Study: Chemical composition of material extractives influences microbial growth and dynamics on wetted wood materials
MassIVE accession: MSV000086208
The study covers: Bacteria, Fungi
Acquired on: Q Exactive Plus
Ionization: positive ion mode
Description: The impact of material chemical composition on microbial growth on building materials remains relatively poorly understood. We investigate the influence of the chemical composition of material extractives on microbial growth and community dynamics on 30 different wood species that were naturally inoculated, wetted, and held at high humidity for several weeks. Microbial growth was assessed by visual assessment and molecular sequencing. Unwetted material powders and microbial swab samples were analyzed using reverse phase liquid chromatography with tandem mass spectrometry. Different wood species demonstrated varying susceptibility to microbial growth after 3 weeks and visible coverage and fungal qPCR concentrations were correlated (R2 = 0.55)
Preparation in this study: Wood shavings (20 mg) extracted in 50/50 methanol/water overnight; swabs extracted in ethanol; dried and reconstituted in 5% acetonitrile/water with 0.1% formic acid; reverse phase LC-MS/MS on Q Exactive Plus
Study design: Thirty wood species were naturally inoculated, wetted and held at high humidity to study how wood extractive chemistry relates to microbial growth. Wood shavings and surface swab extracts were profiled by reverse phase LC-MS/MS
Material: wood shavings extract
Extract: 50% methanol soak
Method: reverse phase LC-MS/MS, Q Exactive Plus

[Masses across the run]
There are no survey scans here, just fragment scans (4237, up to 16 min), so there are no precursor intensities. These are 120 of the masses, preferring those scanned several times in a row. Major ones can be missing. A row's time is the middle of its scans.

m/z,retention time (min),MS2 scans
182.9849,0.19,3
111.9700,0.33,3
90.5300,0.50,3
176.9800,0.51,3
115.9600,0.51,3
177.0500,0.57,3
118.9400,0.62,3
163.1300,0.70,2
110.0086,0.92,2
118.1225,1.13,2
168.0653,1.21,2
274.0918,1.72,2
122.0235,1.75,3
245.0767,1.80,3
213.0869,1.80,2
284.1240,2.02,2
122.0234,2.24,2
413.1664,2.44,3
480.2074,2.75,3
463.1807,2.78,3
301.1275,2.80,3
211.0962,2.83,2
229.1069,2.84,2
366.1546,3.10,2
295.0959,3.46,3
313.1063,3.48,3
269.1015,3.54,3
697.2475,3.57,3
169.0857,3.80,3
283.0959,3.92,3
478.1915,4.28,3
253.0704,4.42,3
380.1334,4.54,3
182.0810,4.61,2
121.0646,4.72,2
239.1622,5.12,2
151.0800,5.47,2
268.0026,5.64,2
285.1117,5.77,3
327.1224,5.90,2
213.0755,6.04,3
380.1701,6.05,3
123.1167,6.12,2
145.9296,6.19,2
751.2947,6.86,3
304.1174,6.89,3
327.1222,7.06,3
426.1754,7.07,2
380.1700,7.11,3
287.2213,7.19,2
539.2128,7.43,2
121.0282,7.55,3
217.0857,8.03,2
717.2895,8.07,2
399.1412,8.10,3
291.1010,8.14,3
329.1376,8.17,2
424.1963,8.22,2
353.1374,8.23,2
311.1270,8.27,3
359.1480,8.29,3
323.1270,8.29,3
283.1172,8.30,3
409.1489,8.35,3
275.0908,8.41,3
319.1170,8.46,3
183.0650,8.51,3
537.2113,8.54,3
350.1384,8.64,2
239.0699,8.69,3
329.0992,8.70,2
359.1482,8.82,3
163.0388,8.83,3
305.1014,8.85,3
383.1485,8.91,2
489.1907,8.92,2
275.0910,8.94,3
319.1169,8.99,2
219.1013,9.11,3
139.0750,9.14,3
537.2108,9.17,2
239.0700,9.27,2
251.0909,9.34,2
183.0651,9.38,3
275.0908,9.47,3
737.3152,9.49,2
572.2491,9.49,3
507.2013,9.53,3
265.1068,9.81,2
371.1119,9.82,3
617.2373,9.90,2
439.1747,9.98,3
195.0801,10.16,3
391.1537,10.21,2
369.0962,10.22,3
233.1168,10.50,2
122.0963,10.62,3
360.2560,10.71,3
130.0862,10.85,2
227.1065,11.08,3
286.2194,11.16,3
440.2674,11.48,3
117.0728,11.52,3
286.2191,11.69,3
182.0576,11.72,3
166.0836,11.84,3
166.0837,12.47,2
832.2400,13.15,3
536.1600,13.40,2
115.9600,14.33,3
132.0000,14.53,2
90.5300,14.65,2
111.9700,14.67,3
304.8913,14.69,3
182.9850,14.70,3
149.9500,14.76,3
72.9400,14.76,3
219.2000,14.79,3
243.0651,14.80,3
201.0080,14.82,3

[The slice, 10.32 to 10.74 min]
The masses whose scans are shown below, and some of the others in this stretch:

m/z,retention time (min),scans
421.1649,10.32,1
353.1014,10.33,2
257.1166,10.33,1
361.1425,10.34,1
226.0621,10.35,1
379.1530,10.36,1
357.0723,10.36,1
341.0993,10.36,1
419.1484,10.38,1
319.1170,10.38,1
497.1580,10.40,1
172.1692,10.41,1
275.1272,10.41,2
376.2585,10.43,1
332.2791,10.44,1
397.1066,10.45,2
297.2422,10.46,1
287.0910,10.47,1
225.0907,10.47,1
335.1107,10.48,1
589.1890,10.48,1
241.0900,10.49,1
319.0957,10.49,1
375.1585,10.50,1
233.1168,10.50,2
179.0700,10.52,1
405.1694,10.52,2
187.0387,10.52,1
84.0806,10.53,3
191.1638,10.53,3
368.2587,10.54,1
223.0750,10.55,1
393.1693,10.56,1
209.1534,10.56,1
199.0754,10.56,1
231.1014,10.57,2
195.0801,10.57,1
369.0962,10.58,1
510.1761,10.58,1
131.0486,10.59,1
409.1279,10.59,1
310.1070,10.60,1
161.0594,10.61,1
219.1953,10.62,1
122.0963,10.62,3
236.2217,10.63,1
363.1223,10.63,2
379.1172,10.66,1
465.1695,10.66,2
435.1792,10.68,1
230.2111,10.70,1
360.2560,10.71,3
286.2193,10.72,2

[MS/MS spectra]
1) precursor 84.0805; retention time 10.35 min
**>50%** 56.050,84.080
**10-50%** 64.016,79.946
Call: C5H10N+; most likely C5H9N as [M+H]+. No structure assigned.
Possible structures for C5H9N [M+H]+ (probability): Pentanenitrile, CCCCC#N (0.25) | 2-Methylbutyronitrile, CCC(C)C#N (0.06) | 1-methyl-1-azaspiro[2.2]pentane, CN1CC12CC2 (0.06) | none of these (0.63)

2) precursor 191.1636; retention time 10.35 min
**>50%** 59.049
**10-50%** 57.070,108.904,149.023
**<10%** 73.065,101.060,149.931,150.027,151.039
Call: Fragment formulas: 101.060 C5H9O2+, 59.049 C3H7O+, 57.070 C4H9+. C10H23O3+; most likely C10H22O3 as [M+H]+. No structure assigned. Class: Organooxygen compounds.
Possible structures for C10H22O3 [M+H]+ (probability): 1-(1-butoxypropan-2-yloxy)propan-2-ol, CCCCOCC(C)OCC(C)O (0.17) | 3-(3-butoxypropoxy)propan-1-ol, CCCCOCCCOCCCO (in silico) (0.03) | none of these (0.80)

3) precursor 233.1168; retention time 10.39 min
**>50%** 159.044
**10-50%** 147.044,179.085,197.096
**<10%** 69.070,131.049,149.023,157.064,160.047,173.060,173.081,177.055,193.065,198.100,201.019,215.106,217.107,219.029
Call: Assigned ions: 197.096 C14H13O+, 179.085 C14H11+, 159.044 C10H7O2+, 147.044 C9H7O2+. C14H17O3+; most likely C14H16O3 as [M+H]+. No structure assigned.

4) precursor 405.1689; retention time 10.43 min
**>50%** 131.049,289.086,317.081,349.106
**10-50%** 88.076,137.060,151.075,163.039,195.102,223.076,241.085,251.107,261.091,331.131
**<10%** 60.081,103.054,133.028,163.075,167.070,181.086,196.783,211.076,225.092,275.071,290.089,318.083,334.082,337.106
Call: Neutral losses: C4H8 to 349.106. Ion formula probably C25H25O5+.

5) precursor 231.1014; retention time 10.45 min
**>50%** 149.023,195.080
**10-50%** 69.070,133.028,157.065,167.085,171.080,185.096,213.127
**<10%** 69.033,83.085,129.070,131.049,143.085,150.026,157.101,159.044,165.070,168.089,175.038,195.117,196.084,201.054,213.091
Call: Assigned ions: 195.080 C14H11O+, 167.085 C13H11+, 157.065 C11H9O+, 149.023 C8H5O3+. Composition C14H15O3+; not identified further.

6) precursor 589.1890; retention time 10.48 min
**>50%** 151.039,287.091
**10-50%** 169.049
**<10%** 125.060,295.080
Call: Candidate ion formulas, none certain: C27H34NaO13+ 0.21. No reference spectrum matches.

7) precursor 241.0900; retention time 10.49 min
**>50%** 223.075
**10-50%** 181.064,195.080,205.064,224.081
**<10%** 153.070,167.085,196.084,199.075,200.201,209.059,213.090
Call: Reads as calcium adduct ion (CaC14H17O+).

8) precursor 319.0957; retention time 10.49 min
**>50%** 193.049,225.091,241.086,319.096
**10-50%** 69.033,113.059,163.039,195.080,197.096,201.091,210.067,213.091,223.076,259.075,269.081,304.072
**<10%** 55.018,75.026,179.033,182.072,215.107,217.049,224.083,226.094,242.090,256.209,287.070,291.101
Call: Neutral losses: CH4O to 287.070, C2H4O2 to 259.075. Assigned product ions: 269.081 C16H13O4+, 195.080 C14H11O+, 193.049 C10H9O4+, 163.039 C9H7O3+. Ion formula probably C20H15O4+.

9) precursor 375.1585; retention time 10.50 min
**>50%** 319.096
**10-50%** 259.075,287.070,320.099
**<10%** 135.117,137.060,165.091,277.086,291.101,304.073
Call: Neutral losses: C4H8 to 319.096. Peaks explained: 319.096 C20H15O4+, 291.101 C19H15O3+, 287.070 C19H11O3+, 259.075 C18H11O2+, 165.091 C10H13O2+. Ion formula probably C24H23O4+.

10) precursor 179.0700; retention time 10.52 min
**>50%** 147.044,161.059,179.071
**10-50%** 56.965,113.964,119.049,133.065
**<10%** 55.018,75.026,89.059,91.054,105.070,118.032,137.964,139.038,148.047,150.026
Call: Neutral losses: H2O (water) to 161.059, CH4O (methanol) to 147.044. Diagnostic: 147.044 coumaroyl acylium. Level 3: C10H10O3 | [M+H]+ | Coniferyl aldehyde or isomer | COc1cc(C=CC=O)ccc1O. (Phenols)

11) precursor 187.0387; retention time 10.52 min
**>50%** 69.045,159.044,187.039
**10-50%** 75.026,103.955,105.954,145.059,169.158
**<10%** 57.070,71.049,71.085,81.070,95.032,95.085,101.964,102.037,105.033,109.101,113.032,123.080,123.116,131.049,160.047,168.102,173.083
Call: Neutral losses: CO to 159.044. Ion formula probably C11H7O3+.

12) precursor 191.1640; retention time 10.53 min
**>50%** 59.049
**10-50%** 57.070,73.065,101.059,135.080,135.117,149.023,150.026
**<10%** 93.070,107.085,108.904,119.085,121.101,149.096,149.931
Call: Peaks explained: 101.059 C5H9O2+, 59.049 C3H7O+, 57.070 C4H9+. C10H23O3+; most likely C10H22O3 as [M+H]+. No structure assigned.
Possible structures for C10H22O3 [M+H]+ (probability): 1-(1-butoxypropan-2-yloxy)propan-2-ol, CCCCOCC(C)OCC(C)O (0.17) | 3-(3-butoxypropoxy)propan-1-ol, CCCCOCCCOCCCO (in silico) (0.03) | none of these (0.80)

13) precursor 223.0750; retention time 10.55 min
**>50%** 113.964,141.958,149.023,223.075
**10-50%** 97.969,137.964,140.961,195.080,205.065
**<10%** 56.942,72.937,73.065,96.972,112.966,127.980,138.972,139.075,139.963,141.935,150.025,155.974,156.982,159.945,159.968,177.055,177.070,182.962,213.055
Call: Neutral losses: H2O to 205.065, CO to 195.080. Fragments: 205.065 C15H9O+, 195.080 C14H11O+. C15H11O2+; most likely C15H10O2 as [M+H]+. No structure assigned. Much of the strong signal is not assigned to this ion.

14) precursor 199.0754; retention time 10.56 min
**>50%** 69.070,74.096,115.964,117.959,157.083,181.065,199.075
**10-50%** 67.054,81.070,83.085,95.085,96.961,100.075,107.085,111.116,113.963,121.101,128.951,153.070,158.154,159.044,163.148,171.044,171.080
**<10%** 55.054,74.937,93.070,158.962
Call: Neutral losses: H2O to 181.065, CO to 171.080, C2H4 to 171.044, CH2O2 to 153.070. Fragment formulas: 181.065 C13H9O+, 153.070 C12H9+. C13H11O2+; most likely C13H10O2 as [M+H]+. No structure assigned.

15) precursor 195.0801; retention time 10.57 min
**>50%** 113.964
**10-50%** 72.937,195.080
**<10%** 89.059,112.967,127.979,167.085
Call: Ion formula probably C14H11O+. May be an in-source fragment. Much of the strong signal is not assigned to this ion.

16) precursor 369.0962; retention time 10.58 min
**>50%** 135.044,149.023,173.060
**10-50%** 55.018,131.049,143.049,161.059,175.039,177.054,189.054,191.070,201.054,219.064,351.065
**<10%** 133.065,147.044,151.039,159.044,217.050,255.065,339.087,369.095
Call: Fragments: 219.064 C12H11O4+, 173.060 C11H9O2+, 149.023 C8H5O3+, 135.044 C8H7O2+. C20H17O7+; most likely C20H16O7 as [M+H]+. No structure assigned. Class: Furanoid lignans.
Possible structures (probability): Gmelanone, O=C1C2COC1(c1ccc3c(c1)OCO3)COC2c1ccc2c(c1)OCO2 as [M+H]+ (0.11) | Arboreol, OC1(c2ccc3c(c2)OCO3)OCC2C(c3ccc4c(c3)OCO4)OCC21O as [M+H-H2O]+ (0.06) | none of these (0.83)

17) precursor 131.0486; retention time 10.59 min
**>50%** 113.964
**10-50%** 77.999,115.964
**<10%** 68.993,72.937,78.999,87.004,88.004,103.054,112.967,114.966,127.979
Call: Ion formula probably C9H7O+. May be an in-source fragment. Much of the strong signal is not assigned to this ion.

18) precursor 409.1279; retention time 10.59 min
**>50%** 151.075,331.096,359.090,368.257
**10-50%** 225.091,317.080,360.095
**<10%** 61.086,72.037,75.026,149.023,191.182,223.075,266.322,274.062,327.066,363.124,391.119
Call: Ion formula probably C23H21O7+.

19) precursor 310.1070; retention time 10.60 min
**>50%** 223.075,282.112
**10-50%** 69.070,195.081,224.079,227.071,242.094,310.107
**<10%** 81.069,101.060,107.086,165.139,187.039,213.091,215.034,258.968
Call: Neutral losses: CO to 282.112. Fragments: 282.112 C17H16NO3+, 227.071 C14H11O3+, 223.075 C15H11O2+, 195.081 C14H11O+. Ion formula probably C18H16NO4+.
Possible structures for C18H15NO4 [M+H]+ (probability): 3,4-bis(4-methoxyphenyl)pyrrole-2,5-dione, COc1ccc(C2=C(c3ccc(OC)cc3)C(=O)NC2=O)cc1 (0.17) | none of these (0.83)

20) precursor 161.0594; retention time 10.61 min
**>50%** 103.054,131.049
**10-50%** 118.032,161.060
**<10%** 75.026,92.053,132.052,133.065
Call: Composition C10H9O2+; not identified further.

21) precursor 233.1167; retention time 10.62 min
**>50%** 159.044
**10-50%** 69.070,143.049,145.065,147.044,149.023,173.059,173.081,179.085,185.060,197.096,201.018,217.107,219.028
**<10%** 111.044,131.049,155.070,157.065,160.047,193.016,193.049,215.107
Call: C14H17O3+; most likely C14H16O3 as [M+H]+. No structure assigned.

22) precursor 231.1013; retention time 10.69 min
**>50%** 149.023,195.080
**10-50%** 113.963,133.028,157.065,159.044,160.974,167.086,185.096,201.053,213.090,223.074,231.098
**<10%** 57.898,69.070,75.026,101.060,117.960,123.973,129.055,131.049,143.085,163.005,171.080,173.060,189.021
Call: Composition C14H15O3+; not identified further.

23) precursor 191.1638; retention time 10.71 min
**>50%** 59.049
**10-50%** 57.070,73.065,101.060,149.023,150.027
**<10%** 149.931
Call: C10H23O3+; most likely C10H22O3 as [M+H]+. No structure assigned. Class: Organooxygen compounds.
Possible structures for C10H22O3 [M+H]+ (probability): 1-(1-butoxypropan-2-yloxy)propan-2-ol, CCCCOCC(C)OCC(C)O (0.17) | 3-(3-butoxypropoxy)propan-1-ol, CCCCOCCCOCCCO (in silico) (0.03) | none of these (0.80)

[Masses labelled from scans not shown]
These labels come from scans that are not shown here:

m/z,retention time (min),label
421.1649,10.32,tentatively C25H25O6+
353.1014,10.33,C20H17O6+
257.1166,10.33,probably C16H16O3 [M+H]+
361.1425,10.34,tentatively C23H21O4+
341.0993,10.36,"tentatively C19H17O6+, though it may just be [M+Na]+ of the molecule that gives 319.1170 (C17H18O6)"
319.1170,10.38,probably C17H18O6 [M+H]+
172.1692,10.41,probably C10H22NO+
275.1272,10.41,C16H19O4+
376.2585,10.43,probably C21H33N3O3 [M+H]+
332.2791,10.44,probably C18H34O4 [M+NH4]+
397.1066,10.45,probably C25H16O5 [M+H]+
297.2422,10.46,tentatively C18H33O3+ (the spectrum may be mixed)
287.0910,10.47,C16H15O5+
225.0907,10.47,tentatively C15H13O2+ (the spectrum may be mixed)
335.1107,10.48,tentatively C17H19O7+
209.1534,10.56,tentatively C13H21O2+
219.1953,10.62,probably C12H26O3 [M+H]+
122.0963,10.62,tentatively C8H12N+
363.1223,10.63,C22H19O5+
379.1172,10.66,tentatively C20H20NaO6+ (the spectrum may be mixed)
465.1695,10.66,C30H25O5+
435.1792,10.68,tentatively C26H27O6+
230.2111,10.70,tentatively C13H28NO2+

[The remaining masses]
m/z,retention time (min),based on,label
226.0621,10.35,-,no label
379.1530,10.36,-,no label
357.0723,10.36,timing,probably [M+K]+ of the molecule that gives 319.1170 (C17H18O6)
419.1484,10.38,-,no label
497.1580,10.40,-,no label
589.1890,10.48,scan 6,no label
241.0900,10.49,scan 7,probably a calcium adduct ion
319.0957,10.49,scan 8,tentatively C20H15O4+
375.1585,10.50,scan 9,tentatively C24H23O4+
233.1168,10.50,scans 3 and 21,probably C14H16O3 [M+H]+
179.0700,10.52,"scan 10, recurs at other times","tentatively Coniferyl aldehyde or an isomer, C10H10O3 [M+H]+ (perhaps background, or a peak's tail)"
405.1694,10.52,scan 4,tentatively C25H25O5+
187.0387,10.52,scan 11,tentatively C11H7O3+
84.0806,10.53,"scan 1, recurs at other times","probably C5H9N [M+H]+ (perhaps background, or a peak's tail)"
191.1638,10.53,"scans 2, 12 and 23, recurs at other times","probably C10H22O3 [M+H]+ (perhaps background, or a peak's tail)"
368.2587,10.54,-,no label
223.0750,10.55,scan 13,probably C15H10O2 [M+H]+ (the spectrum may be mixed)
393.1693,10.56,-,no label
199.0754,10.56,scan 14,probably C13H10O2 [M+H]+
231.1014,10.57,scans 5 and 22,C14H15O3+
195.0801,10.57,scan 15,tentatively C14H11O+ (the spectrum may be mixed)
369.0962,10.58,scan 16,probably C20H16O7 [M+H]+
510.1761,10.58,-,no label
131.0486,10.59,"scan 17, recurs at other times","tentatively C9H7O+ (the spectrum may be mixed) (perhaps background, or a peak's tail)"
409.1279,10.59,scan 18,tentatively C23H21O7+
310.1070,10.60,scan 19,tentatively C18H16NO4+
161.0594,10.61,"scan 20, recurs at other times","C10H9O2+ (perhaps background, or a peak's tail)"
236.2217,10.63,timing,probably [M+NH4]+ of the molecule that gives 219.1953 (C12H26O3)
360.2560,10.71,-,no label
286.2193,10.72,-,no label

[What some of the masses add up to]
- At 10.38 min, 2 masses probably come from one molecule, C17H18O6: 319.1170 [M+H]+ and 357.0723 [M+K]+.
- At 10.62 min, 2 masses probably come from one molecule, C12H26O3: 219.1953 [M+H]+ and 236.2217 [M+NH4]+.